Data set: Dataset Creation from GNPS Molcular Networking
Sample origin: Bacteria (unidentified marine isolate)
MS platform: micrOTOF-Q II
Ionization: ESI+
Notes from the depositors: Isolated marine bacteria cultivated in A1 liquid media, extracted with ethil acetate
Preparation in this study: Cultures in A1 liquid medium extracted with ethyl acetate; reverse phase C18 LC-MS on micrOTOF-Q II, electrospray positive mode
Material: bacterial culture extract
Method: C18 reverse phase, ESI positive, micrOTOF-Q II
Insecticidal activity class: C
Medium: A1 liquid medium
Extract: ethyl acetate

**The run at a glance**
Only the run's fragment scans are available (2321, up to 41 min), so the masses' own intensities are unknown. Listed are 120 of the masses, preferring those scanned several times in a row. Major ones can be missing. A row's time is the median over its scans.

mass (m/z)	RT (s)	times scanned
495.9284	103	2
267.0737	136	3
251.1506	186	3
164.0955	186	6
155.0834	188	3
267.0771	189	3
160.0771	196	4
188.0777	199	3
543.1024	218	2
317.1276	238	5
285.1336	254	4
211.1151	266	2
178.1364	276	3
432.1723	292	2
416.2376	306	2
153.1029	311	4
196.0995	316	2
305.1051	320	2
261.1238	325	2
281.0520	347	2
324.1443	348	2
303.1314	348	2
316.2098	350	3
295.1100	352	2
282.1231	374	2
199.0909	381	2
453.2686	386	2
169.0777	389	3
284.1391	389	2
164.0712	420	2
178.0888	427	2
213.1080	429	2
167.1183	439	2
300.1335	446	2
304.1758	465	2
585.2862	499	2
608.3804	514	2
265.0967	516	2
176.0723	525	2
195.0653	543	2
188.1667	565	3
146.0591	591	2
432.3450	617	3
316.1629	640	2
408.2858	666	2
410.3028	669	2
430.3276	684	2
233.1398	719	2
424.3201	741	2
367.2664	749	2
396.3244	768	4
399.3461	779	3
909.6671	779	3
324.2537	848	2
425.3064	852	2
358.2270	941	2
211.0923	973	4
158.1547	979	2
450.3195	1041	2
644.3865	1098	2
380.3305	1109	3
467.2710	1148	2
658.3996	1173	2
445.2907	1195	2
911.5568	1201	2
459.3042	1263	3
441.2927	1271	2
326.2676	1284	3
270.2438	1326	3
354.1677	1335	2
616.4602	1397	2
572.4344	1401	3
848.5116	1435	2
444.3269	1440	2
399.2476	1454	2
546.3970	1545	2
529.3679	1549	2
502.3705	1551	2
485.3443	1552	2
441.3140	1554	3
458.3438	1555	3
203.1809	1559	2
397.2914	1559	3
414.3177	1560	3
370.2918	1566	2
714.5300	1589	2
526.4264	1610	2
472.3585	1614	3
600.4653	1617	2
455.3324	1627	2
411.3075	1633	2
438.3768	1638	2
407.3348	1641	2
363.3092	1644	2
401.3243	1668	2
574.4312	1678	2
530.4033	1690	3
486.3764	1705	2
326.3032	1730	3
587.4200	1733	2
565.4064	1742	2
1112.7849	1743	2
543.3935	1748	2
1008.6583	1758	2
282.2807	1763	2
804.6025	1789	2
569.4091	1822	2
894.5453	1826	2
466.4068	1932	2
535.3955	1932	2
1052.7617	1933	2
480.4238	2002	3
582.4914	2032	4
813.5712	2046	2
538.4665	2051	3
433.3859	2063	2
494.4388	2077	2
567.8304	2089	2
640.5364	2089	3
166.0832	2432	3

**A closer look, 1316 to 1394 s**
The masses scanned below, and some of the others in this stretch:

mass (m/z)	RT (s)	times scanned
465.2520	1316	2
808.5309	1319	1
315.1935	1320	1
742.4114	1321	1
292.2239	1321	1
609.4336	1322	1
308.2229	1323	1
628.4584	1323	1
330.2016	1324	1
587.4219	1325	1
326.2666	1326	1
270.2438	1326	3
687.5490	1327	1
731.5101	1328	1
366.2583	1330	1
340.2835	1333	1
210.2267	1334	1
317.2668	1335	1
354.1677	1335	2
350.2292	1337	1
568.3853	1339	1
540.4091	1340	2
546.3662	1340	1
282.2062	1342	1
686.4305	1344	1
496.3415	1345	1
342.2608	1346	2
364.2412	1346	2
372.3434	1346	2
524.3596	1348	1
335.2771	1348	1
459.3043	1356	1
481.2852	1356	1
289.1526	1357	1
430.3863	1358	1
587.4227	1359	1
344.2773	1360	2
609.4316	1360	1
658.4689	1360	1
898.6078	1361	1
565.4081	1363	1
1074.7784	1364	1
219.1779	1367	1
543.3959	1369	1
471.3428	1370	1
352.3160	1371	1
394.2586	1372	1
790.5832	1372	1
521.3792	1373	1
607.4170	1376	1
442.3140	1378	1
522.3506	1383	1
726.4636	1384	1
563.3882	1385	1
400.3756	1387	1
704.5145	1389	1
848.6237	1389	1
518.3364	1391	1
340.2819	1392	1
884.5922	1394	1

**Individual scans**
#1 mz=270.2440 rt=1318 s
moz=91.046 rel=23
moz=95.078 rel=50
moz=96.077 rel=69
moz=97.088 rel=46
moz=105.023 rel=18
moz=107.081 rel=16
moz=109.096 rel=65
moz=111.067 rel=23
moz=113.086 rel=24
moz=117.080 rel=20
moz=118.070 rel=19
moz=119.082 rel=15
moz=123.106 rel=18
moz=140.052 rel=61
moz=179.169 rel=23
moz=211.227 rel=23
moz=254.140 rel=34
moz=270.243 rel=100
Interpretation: Best ion formula, uncertain: C16H32NO2+. This scan alone may not settle the call. Some main peaks are unassigned, so the spectrum may be mixed.

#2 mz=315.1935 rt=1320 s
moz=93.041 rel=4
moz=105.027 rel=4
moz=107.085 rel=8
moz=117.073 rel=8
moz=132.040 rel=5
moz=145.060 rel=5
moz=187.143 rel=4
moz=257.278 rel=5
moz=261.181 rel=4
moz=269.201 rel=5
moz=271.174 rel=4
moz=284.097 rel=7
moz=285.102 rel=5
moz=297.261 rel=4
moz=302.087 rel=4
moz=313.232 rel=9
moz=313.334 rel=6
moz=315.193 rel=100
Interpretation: Best ion formula, uncertain: C20H27O3+. This scan alone may not settle the call.

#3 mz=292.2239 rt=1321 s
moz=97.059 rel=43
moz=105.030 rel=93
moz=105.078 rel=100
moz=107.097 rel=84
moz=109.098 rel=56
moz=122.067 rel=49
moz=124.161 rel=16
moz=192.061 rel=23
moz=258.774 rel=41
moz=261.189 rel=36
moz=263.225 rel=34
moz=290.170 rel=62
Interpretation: Best ion formula, uncertain: C16H31NNaO2+. Another ion of the same compound would help confirm this.

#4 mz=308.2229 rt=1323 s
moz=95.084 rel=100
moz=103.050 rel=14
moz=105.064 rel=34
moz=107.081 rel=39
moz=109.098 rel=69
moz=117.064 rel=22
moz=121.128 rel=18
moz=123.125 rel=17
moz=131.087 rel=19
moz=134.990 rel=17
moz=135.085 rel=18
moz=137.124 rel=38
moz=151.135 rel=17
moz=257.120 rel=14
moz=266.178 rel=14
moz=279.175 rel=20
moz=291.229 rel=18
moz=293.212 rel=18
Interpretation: Best ion formula, uncertain: C18H30NO3+. Some main peaks are unassigned, so the spectrum may be mixed.

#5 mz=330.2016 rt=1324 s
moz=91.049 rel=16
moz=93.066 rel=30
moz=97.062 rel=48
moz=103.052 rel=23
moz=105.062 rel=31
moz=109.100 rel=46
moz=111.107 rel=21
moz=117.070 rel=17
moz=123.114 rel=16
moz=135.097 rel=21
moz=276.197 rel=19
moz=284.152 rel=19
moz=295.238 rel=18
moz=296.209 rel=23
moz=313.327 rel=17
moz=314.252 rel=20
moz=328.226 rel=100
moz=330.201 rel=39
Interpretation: Best ion formula, uncertain: C18H29NNaO3+. Another ion of the same compound would help confirm this. Some main peaks are unassigned, so the spectrum may be mixed.

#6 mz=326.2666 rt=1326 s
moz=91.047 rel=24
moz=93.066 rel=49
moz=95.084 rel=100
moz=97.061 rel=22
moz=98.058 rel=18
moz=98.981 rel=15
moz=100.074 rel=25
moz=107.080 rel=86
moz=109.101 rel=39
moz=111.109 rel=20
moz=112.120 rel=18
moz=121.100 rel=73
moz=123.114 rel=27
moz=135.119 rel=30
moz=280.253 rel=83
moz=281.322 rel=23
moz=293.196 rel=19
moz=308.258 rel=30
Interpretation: Low-mass fragments fit 109.101 C8H13+, 107.080 C3H11N2O2+.

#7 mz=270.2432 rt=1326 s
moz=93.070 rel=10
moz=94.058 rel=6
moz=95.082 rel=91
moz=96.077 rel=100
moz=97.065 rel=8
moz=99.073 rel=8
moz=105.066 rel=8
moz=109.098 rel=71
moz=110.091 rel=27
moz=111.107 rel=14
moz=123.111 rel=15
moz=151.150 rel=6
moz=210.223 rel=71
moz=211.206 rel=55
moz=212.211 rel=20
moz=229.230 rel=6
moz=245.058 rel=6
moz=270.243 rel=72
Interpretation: Best ion formula, uncertain: C16H32NO2+. Some main peaks are unassigned, so the spectrum may be mixed.

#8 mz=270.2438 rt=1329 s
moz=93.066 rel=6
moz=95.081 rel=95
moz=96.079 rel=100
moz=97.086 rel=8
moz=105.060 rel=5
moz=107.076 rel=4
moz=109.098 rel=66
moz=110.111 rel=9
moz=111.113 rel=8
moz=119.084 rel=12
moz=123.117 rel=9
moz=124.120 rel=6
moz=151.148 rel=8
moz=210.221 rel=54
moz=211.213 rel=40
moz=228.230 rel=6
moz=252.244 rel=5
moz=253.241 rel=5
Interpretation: Mass differences fit C2H4O2 to 210.221. Low-mass fragments fit 123.117 C9H15+.

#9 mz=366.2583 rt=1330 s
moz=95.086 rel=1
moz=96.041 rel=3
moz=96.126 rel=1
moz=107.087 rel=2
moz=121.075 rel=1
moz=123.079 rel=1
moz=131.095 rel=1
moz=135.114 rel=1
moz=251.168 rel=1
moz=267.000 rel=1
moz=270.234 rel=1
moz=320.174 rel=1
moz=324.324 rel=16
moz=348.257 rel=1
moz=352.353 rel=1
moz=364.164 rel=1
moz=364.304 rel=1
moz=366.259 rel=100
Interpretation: Low-mass fragments fit 107.087 C8H11+, 95.086 C7H11+.

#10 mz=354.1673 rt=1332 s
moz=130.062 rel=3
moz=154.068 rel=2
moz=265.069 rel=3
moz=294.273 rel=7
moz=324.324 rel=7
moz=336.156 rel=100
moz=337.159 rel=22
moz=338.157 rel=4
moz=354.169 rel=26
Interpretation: Mass differences fit H2O to 336.156. Ranked ion formulas (unconfirmed): C16H24N3O6+, score 0.42.

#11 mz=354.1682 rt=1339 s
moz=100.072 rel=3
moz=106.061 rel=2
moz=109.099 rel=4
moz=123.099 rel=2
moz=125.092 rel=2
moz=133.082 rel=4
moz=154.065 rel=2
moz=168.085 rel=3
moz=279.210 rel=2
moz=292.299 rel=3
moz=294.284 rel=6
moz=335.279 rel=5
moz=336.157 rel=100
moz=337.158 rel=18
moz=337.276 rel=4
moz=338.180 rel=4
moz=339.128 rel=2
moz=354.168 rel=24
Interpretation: Mass differences fit H2O to 336.157. Ranked ion formulas (unconfirmed): C16H24N3O6+, score 0.17.

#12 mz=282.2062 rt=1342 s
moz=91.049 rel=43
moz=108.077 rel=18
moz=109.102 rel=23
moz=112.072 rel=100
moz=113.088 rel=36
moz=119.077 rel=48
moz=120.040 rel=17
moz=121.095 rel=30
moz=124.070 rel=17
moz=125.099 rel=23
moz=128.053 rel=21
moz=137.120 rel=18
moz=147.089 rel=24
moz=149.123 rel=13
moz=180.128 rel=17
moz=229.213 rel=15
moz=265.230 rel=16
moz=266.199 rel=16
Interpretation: Low-mass fragments fit 109.102 C8H13+.

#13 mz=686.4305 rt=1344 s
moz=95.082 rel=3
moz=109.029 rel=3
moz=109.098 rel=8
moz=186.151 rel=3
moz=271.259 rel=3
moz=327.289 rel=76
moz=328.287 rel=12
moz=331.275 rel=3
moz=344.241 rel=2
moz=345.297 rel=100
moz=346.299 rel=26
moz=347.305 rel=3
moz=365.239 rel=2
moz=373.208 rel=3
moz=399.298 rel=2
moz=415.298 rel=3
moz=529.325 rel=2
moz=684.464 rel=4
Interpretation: Best ion formula, uncertain: C32H64NO14+.
Annotated peaks:
  327.289 C20H39O3+
  345.297 C20H41O4+

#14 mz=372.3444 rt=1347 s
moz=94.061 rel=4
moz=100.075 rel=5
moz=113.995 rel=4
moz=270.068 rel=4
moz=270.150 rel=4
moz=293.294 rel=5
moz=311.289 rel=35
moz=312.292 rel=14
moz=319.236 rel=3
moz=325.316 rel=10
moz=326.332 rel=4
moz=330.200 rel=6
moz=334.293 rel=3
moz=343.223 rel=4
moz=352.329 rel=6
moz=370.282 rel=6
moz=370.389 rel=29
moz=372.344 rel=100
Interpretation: Unassigned.

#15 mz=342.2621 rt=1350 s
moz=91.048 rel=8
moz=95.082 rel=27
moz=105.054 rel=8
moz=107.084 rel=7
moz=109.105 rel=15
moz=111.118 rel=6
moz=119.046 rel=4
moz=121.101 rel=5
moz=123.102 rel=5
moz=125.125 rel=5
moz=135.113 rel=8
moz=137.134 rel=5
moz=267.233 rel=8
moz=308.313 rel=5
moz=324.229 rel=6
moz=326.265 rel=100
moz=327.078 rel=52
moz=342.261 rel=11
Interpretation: Low-mass fragments fit 111.118 C8H15+, 105.054 C4H9O3+.

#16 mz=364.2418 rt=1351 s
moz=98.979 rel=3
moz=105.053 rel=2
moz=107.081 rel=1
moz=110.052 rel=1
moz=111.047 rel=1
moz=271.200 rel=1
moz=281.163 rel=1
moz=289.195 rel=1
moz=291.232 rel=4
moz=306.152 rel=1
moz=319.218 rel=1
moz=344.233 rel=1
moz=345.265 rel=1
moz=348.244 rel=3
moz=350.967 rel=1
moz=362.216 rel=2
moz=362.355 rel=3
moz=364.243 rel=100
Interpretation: Mass differences fit HF to 344.233, CH3NO to 319.218. Low-mass fragments fit 105.053 C4H9O3+.

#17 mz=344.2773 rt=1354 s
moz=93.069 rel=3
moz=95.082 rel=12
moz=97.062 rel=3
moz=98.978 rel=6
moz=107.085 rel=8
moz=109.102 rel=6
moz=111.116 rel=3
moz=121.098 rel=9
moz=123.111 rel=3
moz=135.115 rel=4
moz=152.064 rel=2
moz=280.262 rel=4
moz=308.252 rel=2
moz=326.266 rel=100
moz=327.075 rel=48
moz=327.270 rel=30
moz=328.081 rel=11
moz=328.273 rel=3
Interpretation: Ion formula C19H38NO4+; adduct and structure open. Some main peaks are unassigned, so the spectrum may be mixed.

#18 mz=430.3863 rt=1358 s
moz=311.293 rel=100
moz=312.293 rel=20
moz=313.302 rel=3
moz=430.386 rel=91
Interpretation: [M]+ of C25H52NO4; a weak lead is bis(2-hydroxyethyl)-methyl-(2-octadecanoyloxyethyl)azanium, CCCCCCCCCCCCCCCCCC(=O)OCC[N+](C)(CCO)CCO or something close to it.
Annotated peaks:
  311.293 C20H39O2+
  430.386 C25H52NO4+ precursor

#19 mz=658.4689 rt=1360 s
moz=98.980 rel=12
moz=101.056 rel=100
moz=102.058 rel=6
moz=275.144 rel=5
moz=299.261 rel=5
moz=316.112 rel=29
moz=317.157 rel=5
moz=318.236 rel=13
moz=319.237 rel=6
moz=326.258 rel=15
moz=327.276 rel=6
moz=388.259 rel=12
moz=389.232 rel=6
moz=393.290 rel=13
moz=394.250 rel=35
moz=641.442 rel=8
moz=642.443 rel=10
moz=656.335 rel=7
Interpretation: Best ion formula, uncertain: C39H64NO7+.

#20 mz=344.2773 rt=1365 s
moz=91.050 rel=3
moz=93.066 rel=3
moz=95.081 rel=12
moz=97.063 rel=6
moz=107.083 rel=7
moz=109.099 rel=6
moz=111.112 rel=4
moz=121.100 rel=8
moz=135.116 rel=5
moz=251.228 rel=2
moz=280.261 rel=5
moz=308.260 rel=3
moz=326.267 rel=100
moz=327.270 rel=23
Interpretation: Ion formula C19H38NO4+; adduct and structure open.
Annotated peaks:
  97.063 C6H9O+
  107.083 C8H11+
  109.099 C8H13+
  121.100 C9H13+
  135.116 C10H15+
  280.261 C18H34NO+
  326.267 C19H36NO3+

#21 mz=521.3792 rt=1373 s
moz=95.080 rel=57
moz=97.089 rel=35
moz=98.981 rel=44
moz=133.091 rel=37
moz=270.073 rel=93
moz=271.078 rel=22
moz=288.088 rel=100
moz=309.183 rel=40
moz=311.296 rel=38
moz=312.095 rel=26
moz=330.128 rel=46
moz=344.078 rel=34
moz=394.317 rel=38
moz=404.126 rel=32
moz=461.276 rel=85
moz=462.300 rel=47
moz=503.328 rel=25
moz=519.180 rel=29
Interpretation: Mass differences fit C3H9N to 462.300.

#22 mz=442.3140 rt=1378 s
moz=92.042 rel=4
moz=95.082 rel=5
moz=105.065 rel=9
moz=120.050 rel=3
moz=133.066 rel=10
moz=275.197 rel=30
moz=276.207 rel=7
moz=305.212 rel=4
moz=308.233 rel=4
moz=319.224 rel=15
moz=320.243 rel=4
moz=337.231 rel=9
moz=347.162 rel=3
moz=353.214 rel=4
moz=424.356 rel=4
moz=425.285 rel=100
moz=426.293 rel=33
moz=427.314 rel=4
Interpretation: Mass differences fit NH3 to 425.285.

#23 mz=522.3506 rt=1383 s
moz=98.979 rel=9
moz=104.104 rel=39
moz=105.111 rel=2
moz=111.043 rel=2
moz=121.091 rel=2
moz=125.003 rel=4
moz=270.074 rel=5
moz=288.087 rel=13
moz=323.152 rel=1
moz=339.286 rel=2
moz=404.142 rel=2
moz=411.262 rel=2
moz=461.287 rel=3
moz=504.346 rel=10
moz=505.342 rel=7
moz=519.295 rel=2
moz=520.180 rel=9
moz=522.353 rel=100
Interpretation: Best ion formula, uncertain: C26H53NO7P+.

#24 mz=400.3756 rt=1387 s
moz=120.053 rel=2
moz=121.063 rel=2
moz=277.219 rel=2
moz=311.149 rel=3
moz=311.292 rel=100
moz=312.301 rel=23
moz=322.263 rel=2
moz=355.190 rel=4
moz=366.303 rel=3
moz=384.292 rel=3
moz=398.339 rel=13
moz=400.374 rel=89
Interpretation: Best ion formula, uncertain: C24H50NO3+. This scan alone may not settle the call.
Annotated peaks:
  311.292 C20H39O2+
  400.374 C24H50NO3+ precursor

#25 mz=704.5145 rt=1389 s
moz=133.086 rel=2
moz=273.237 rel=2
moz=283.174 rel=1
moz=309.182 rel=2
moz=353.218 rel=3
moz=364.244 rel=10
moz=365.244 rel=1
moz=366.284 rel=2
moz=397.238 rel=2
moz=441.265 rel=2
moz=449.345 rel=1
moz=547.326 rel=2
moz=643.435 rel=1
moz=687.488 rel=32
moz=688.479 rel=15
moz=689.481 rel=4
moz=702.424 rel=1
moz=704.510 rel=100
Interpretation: Mass differences fit NH3 to 687.488. Ranked ion formulas (unconfirmed): C45H67N3NaO2+, score 0.13.

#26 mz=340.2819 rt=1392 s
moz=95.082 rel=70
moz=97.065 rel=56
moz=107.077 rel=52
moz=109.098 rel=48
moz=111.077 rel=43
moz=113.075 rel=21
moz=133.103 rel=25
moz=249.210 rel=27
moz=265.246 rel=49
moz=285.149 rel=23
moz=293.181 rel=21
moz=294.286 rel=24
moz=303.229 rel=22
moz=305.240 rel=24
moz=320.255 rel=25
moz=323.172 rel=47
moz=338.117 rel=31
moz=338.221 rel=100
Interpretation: Mass differences fit C2H5NO2 to 265.246.

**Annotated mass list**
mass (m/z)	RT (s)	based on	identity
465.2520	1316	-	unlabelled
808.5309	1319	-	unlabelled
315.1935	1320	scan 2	tentatively C20H27O3+
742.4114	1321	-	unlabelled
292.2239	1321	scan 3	tentatively C16H31NNaO2+
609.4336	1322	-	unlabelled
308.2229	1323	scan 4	tentatively C18H30NO3+ (the spectrum may be mixed)
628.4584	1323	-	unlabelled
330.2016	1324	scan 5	tentatively C18H29NNaO3+ (the spectrum may be mixed)
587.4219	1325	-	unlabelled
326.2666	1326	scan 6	unlabelled
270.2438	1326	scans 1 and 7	tentatively C16H32NO2+ (the spectrum may be mixed)
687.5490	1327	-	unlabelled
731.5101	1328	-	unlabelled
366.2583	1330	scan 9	unlabelled
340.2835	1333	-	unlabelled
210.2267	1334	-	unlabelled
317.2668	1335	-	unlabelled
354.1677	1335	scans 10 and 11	unlabelled
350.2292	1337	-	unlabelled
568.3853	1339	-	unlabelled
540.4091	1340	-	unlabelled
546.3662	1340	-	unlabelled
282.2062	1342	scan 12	unlabelled
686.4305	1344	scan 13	tentatively C32H64NO14+
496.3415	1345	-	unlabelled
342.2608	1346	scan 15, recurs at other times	unlabelled (perhaps background, or a peak's tail)
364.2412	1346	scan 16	unlabelled
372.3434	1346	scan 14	unlabelled
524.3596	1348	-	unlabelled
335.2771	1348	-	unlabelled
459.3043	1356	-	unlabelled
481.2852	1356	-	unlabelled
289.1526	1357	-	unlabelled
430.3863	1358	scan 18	tentatively bis(2-hydroxyethyl)-methyl-(2-octadecanoyloxyethyl)azanium or an isomer, C25H52NO4 [M]+, usually a lab contaminant
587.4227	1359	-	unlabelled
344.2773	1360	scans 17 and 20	probably C19H38NO4+ (the spectrum may be mixed)
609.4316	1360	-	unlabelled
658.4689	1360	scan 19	tentatively C39H64NO7+
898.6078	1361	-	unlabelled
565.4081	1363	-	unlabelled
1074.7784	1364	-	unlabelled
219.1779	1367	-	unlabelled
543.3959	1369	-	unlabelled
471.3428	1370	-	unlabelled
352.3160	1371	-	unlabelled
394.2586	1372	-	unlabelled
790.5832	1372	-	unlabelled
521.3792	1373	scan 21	unlabelled
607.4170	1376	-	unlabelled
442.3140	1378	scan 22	unlabelled
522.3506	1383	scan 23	tentatively C26H53NO7P+
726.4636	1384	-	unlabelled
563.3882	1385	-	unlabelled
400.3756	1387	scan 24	tentatively C24H50NO3+
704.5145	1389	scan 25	unlabelled
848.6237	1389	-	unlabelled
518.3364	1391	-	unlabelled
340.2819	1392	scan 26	unlabelled
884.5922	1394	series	probably a PEG-type polymer or detergent, one of a series 44.026 Da apart in neutral mass